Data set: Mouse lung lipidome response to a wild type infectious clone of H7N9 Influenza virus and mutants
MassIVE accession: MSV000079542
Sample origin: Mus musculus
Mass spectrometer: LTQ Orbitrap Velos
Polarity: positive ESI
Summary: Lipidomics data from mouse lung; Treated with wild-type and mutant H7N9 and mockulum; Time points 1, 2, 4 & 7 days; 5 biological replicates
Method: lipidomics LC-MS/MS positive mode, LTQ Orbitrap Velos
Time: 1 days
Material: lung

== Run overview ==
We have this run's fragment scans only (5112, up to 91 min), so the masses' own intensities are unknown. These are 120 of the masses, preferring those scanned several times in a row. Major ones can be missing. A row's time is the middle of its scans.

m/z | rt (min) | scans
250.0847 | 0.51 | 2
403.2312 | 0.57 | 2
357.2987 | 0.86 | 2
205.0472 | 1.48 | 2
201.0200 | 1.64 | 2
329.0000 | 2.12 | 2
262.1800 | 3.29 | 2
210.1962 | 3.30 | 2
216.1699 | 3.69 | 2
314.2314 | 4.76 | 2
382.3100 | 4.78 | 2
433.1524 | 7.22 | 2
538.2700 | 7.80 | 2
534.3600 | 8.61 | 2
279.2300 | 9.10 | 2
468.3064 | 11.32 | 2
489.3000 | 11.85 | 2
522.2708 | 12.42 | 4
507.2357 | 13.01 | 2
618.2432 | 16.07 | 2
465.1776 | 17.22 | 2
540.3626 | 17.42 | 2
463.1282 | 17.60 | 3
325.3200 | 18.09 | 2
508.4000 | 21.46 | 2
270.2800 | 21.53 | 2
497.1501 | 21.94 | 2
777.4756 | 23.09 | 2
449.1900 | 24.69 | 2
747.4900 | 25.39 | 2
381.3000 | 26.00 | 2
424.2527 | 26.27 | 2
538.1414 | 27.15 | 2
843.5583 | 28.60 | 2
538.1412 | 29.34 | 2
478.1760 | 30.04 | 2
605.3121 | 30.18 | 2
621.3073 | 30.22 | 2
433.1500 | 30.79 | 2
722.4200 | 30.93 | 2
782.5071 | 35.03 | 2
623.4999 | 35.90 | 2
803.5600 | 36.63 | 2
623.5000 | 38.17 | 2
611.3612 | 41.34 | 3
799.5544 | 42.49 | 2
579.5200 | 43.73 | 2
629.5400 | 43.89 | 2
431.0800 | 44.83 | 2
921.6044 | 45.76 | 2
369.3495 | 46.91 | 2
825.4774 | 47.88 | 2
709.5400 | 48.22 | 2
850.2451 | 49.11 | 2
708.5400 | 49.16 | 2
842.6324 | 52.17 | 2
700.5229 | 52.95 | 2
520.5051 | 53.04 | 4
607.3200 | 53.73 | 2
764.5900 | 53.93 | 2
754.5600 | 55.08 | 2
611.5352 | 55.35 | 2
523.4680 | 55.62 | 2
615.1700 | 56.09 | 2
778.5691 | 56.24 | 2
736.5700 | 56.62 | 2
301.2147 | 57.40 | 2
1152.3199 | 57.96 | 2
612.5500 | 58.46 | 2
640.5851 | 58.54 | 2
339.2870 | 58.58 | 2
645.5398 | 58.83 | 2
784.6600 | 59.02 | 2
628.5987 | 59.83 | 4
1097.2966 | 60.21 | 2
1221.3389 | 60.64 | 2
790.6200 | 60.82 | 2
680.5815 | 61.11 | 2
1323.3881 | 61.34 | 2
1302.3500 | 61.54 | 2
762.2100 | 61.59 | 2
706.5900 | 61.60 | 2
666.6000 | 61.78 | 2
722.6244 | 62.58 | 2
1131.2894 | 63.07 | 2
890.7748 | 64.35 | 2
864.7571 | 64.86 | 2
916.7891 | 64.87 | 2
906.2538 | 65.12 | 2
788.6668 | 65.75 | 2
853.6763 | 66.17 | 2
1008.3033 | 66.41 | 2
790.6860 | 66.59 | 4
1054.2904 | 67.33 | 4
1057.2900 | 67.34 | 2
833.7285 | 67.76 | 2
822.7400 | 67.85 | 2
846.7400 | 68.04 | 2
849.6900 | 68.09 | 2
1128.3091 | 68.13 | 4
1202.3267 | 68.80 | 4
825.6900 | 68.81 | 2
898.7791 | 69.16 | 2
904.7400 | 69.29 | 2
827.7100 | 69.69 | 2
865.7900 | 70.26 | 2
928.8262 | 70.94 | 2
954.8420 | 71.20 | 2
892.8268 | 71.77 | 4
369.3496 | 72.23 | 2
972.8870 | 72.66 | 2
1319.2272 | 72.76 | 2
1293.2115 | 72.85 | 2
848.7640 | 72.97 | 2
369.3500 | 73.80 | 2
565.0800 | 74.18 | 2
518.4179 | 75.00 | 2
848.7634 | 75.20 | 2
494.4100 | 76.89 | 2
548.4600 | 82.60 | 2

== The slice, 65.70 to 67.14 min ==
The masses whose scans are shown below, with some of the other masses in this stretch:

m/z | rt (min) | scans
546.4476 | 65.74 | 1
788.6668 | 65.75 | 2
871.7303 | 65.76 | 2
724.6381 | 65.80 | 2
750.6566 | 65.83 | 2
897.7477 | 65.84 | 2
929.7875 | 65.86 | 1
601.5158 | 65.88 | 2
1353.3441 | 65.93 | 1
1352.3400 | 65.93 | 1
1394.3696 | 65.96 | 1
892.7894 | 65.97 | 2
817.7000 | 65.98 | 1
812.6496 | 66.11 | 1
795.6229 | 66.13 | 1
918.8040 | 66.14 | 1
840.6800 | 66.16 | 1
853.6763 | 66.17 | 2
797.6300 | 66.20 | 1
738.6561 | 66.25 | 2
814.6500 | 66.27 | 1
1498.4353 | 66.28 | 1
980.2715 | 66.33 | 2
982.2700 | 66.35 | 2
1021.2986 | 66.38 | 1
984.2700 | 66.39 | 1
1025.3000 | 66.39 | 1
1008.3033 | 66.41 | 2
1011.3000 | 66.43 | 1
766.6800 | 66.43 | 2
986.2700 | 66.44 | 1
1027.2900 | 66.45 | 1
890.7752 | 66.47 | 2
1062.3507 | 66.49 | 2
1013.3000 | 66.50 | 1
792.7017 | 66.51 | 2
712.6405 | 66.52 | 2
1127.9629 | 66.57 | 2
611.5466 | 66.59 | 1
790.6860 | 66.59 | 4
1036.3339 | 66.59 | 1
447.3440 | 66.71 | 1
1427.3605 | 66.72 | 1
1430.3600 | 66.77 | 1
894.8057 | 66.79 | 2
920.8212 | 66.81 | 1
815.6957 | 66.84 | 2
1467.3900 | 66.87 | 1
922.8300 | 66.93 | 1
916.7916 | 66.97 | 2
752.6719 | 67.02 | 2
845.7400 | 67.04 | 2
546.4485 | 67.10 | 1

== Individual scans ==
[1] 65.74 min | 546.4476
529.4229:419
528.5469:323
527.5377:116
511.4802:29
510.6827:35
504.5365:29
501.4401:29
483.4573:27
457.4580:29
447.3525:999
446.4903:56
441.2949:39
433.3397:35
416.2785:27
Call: Tentative composition C34H60NO4+. A better scan would help confirm this.

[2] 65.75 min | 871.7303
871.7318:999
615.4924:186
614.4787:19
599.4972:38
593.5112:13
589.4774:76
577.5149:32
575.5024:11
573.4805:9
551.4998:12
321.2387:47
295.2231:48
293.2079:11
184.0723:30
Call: Tentative composition C53H100NaO7+.
Peak formulas, by exact mass:
m/z 871.7318 precursor
m/z 615.4924 C37H68NaO5+
m/z 599.4972 C37H68NaO4+
m/z 575.5024 C37H67O4+
m/z 573.4805 C35H66NaO4+
m/z 321.2387 C18H34NaO3+
m/z 295.2231 C16H32NaO3+
m/z 293.2079 C16H30NaO3+

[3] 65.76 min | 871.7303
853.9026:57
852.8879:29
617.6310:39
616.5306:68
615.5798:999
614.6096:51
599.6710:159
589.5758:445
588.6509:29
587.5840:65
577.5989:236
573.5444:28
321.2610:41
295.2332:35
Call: Tentative composition C53H100NaO7+. A better scan would help confirm this.

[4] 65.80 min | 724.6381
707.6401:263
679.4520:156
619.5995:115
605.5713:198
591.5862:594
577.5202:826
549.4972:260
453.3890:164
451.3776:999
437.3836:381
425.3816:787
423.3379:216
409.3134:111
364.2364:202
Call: Tentative composition C44H86NO6+.

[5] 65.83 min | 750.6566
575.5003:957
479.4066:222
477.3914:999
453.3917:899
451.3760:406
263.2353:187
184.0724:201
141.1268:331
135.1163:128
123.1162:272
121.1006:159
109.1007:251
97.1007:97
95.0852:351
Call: Lipid: TG 43:2 (C46H84O6, [M+NH4]+).
Peak formulas, by exact mass:
m/z 575.5003 C37H67O4+
m/z 479.4066 C30H55O4+
m/z 477.3914 C30H53O4+
m/z 453.3917 C28H53O4+
m/z 451.3760 C28H51O4+
m/z 263.2353 C18H31O+
m/z 141.1268 C9H17O+
m/z 135.1163 C10H15+
m/z 123.1162 C9H15+
m/z 121.1006 C9H13+
m/z 109.1007 C8H13+
m/z 97.1007 C7H13+
m/z 95.0852 C7H11+

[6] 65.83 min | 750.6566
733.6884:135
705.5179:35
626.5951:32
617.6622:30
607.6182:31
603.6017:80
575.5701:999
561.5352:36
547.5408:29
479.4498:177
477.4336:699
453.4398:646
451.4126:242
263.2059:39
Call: Composition C46H88NO6+; not identified further. A better scan would help confirm this.

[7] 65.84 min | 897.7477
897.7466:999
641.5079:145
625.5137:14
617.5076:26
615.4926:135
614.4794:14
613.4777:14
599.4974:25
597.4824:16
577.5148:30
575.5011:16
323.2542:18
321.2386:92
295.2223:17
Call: Tentative composition C55H102NaO7+.
Peak formulas, by exact mass:
m/z 897.7466 precursor
m/z 641.5079 C39H70NaO5+
m/z 625.5137 C39H70NaO4+
m/z 617.5076 C37H70NaO5+
m/z 615.4926 C37H68NaO5+
m/z 613.4777 C37H66NaO5+
m/z 599.4974 C37H68NaO4+
m/z 597.4824 C37H66NaO4+
m/z 323.2542 C18H36NaO3+
m/z 321.2386 C18H34NaO3+
m/z 295.2223 C16H32NaO3+

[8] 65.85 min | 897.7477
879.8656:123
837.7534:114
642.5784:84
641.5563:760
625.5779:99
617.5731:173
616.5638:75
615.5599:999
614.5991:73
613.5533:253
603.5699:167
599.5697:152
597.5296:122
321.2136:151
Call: Tentative composition C55H102NaO7+. A better scan would help confirm this.

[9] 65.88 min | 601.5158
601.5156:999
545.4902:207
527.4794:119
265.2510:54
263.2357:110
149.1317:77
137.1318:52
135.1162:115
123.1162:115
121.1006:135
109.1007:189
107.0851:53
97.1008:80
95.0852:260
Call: Likely formula C39H70O5 ([M+H-H2O]+, ion C39H69O4+). (p = 0.85).
Peak formulas, by exact mass:
m/z 601.5156 precursor
m/z 545.4902 C36H65O3+
m/z 527.4794 C36H63O2+
m/z 265.2510 C18H33O+
m/z 263.2357 C18H31O+
m/z 149.1317 C11H17+
m/z 137.1318 C10H17+
m/z 135.1162 C10H15+
m/z 123.1162 C9H15+
m/z 121.1006 C9H13+
m/z 109.1007 C8H13+
m/z 107.0851 C8H11+
m/z 97.1008 C7H13+
m/z 95.0852 C7H11+

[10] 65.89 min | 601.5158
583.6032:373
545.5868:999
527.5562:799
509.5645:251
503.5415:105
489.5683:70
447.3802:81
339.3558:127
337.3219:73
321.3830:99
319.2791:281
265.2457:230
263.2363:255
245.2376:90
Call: Tentative composition C39H69O4+. Some main peaks are unassigned, so the spectrum may be mixed.

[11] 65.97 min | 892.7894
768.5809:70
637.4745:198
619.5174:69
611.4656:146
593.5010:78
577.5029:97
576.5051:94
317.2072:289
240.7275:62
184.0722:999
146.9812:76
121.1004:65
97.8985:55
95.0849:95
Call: By mass alone: 121.1004 C9H13+, 95.0849 C7H11+. No formula scored well. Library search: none.

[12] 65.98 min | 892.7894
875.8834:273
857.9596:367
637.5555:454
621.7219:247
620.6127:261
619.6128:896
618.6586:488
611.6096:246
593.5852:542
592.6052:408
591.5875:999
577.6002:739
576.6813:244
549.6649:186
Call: Tentative composition C55H106NO7+. Another ion of the same compound would help confirm this.

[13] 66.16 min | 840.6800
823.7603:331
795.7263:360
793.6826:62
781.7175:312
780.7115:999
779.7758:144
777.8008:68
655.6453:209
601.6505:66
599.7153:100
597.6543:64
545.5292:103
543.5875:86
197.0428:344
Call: Tentative composition C49H95NO7P+.

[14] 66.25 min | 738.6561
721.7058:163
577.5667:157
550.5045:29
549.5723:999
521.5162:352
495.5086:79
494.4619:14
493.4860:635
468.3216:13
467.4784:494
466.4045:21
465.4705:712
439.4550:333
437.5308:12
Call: Composition C45H88NO6+; not identified further. A better scan would help confirm this.

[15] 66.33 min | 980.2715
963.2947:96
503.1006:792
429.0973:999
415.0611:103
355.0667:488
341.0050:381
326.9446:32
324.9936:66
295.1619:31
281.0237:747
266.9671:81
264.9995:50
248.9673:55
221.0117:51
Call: Reads as siloxane background ion. A better scan would help confirm this. (p = 0.93)

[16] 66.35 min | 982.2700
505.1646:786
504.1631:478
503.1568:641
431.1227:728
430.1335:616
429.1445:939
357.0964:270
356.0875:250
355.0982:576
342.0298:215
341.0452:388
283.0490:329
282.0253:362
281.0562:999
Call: Reads as siloxane background ion. A better scan would help confirm this. (p = 0.93)

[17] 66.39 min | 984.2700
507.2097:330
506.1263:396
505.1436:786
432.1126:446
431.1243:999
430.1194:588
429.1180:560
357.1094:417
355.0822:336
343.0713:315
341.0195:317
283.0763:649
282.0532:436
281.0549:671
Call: Reads as siloxane background ion. A better scan would help confirm this. (p = 0.93)

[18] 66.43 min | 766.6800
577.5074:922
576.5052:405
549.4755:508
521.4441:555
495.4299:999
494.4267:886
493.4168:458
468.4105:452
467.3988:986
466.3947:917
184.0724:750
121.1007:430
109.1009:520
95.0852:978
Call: By mass alone: 121.1007 C9H13+, 109.1009 C8H13+, 95.0852 C7H11+. No formula scored well. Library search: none.

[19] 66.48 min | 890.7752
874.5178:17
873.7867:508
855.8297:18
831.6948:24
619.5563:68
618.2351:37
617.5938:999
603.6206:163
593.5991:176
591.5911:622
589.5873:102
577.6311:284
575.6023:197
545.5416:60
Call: Composition C55H104NO7+; not identified further. A better scan would help confirm this.

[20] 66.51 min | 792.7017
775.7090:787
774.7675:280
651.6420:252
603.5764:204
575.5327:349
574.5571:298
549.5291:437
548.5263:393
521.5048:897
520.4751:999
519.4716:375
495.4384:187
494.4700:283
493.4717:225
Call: Tentative composition C49H94NO6+.

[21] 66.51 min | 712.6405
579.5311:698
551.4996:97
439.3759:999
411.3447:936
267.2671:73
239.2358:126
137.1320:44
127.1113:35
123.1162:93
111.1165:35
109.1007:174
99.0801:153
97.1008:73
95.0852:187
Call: [M+NH4]+ of TG 40:0, C43H82O6 (rule-based lipid annotation).
Peak formulas, by exact mass:
m/z 579.5311 C37H71O4+
m/z 551.4996 C35H67O4+
m/z 439.3759 C27H51O4+
m/z 411.3447 C25H47O4+
m/z 267.2671 C18H35O+
m/z 239.2358 C16H31O+
m/z 137.1320 C10H17+
m/z 123.1162 C9H15+
m/z 109.1007 C8H13+
m/z 99.0801 C6H11O+
m/z 97.1008 C7H13+
m/z 95.0852 C7H11+

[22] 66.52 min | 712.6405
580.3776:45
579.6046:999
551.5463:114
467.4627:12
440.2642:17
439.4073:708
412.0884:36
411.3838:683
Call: Composition C43H86NO6+; not identified further. A better scan would help confirm this.

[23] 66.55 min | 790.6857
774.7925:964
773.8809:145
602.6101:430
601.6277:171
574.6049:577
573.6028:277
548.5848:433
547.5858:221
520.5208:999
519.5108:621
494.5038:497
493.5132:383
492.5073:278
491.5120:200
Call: Likely formula C49H88O6 ([M+NH4]+, ion C49H92NO6+). A better scan would help confirm this. (p = 0.89).
Peak formulas, by exact mass:
m/z 601.6277 C42H81O+
m/z 519.5108 C35H67O2+

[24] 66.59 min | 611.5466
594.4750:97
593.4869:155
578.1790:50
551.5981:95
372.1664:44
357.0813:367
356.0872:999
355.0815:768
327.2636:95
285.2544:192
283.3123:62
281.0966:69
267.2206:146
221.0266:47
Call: Reads as siloxane background ion. A better scan would help confirm this. (p = 0.93)

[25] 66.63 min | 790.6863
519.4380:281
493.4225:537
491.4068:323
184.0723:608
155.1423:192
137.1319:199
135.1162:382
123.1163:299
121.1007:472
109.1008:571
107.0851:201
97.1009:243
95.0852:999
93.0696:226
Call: triacylglycerol; TG 46:3; C49H88O6; [M+NH4]+.
Peak formulas, by exact mass:
m/z 519.4380 C33H59O4+
m/z 493.4225 C31H57O4+
m/z 491.4068 C31H55O4+
m/z 155.1423 C10H19O+
m/z 137.1319 C10H17+
m/z 135.1162 C10H15+
m/z 123.1163 C9H15+
m/z 121.1007 C9H13+
m/z 109.1008 C8H13+
m/z 107.0851 C8H11+
m/z 97.1009 C7H13+
m/z 95.0852 C7H11+
m/z 93.0696 C7H9+

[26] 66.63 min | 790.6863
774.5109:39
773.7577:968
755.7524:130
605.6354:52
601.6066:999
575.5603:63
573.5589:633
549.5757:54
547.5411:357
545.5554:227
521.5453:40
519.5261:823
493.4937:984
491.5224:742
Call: Composition C49H92NO6+; not identified further. A better scan would help confirm this.

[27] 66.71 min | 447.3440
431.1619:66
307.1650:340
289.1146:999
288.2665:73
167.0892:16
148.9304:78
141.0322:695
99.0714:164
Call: Tentative composition C28H47O4+. A better scan would help confirm this. Some main peaks are unassigned, so the spectrum may be mixed.

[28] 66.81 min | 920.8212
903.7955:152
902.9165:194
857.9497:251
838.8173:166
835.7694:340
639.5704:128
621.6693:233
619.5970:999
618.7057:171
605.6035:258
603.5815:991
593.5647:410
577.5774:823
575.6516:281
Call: Tentative composition C57H110NO7+.

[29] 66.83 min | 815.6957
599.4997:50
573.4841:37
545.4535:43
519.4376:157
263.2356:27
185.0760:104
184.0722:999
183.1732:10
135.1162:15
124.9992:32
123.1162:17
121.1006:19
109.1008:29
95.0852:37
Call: Level 3: SM 42:1;O2 | C47H95N2O6P | [M+H]+.
Peak formulas, by exact mass:
m/z 184.0722 C5H15NO4P+

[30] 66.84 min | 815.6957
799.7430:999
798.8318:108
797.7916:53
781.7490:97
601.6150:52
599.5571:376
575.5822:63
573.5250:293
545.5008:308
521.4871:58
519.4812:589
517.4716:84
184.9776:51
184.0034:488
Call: Tentative composition C47H96N2O6P+.

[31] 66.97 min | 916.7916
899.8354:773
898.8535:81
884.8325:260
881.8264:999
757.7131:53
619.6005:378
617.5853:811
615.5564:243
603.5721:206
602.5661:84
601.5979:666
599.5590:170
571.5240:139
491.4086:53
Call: Composition C57H106NO7+; not identified further. A better scan would help confirm this.

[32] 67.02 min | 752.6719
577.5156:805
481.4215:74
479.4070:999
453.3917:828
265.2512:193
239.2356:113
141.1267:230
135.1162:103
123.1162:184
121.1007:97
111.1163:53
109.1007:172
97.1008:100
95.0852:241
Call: [M+NH4]+ of TG 43:1, C46H86O6 (rule-based lipid annotation).
Peak formulas, by exact mass:
m/z 577.5156 C37H69O4+
m/z 481.4215 C30H57O4+
m/z 479.4070 C30H55O4+
m/z 453.3917 C28H53O4+
m/z 265.2512 C18H33O+
m/z 239.2356 C16H31O+
m/z 141.1267 C9H17O+
m/z 135.1162 C10H15+
m/z 123.1162 C9H15+
m/z 121.1007 C9H13+
m/z 111.1163 C8H15+
m/z 109.1007 C8H13+
m/z 97.1008 C7H13+
m/z 95.0852 C7H11+

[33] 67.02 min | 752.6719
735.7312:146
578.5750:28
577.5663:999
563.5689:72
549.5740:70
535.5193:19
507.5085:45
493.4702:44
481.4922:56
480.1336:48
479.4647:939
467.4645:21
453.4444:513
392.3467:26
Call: Composition C46H90NO6+; not identified further. A better scan would help confirm this.

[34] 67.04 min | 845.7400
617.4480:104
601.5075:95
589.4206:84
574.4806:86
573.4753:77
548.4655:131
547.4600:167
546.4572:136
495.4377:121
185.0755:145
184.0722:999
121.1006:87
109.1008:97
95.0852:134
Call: Fragments are those of a sphingomyelin. Mass fits SM 44:0;O2, C49H101N2O6P, as [M+H]+. Sum composition; the individual chains are not resolved.
Peak formulas, by exact mass:
m/z 573.4753 C32H66N2O4P+
m/z 547.4600 C30H64N2O4P+
m/z 184.0722 C5H15NO4P+
m/z 121.1006 C9H13+
m/z 109.1008 C8H13+
m/z 95.0852 C7H11+

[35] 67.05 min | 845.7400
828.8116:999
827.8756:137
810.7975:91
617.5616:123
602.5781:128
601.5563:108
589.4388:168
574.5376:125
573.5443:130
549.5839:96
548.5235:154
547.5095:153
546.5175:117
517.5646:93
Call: Tentative composition C53H98NO6+. What was isolated is the M+1 isotope of that ion.

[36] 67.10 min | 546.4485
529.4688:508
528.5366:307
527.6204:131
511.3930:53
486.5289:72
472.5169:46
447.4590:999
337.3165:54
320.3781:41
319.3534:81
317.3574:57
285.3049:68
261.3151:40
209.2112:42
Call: Tentative composition C34H60NO4+. A better scan would help confirm this.

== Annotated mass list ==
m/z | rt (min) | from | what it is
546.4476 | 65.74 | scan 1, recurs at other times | tentatively C34H60NO4+ (perhaps background, or a peak's tail)
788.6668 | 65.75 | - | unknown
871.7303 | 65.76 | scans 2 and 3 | tentatively C53H100NaO7+
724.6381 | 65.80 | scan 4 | tentatively C44H86NO6+
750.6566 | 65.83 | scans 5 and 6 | TG 43:2, C46H84O6 [M+NH4]+
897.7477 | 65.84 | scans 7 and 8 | tentatively C55H102NaO7+
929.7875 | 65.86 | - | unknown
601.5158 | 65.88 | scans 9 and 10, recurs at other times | probably C39H70O5 [M+H-H2O]+ (perhaps background, or a peak's tail)
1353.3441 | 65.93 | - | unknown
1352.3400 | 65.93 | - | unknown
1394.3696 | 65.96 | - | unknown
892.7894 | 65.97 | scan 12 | tentatively C55H106NO7+
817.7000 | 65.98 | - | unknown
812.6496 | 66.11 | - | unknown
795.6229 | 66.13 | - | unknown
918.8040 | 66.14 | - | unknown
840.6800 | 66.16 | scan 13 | tentatively C49H95NO7P+
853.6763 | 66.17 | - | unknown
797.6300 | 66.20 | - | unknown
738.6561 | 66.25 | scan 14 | probably C45H88NO6+
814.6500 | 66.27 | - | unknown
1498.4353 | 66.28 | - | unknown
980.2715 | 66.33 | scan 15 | probably a siloxane background ion
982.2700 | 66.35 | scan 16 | probably a siloxane background ion
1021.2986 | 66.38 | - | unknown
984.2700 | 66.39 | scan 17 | probably a siloxane background ion
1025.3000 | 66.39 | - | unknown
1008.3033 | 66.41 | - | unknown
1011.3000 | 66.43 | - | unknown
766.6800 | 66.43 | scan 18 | unknown
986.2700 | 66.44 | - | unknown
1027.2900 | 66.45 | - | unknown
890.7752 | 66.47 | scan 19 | probably C55H104NO7+
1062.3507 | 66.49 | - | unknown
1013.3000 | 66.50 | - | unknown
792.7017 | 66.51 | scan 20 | tentatively C49H94NO6+
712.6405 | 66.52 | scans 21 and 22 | TG 40:0, C43H82O6 [M+NH4]+
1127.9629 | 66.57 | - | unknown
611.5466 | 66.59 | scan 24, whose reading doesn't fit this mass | unknown
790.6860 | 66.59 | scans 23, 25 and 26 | TG 46:3, C49H88O6 [M+NH4]+
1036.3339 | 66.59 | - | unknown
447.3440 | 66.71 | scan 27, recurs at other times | tentatively C28H47O4+ (the spectrum may be mixed) (perhaps background, or a peak's tail)
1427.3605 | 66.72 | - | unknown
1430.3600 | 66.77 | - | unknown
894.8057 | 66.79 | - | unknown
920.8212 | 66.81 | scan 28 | tentatively C57H110NO7+
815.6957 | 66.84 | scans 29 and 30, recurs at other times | SM 42:1;O2, C47H95N2O6P [M+H]+ (perhaps background, or a peak's tail)
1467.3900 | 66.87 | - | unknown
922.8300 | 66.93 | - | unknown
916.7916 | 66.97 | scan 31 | probably C57H106NO7+
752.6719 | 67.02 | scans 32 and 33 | TG 43:1, C46H86O6 [M+NH4]+
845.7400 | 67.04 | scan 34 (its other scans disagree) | SM 44:0;O2, C49H101N2O6P [M+H]+
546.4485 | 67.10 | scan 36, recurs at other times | tentatively C34H60NO4+ (perhaps background, or a peak's tail)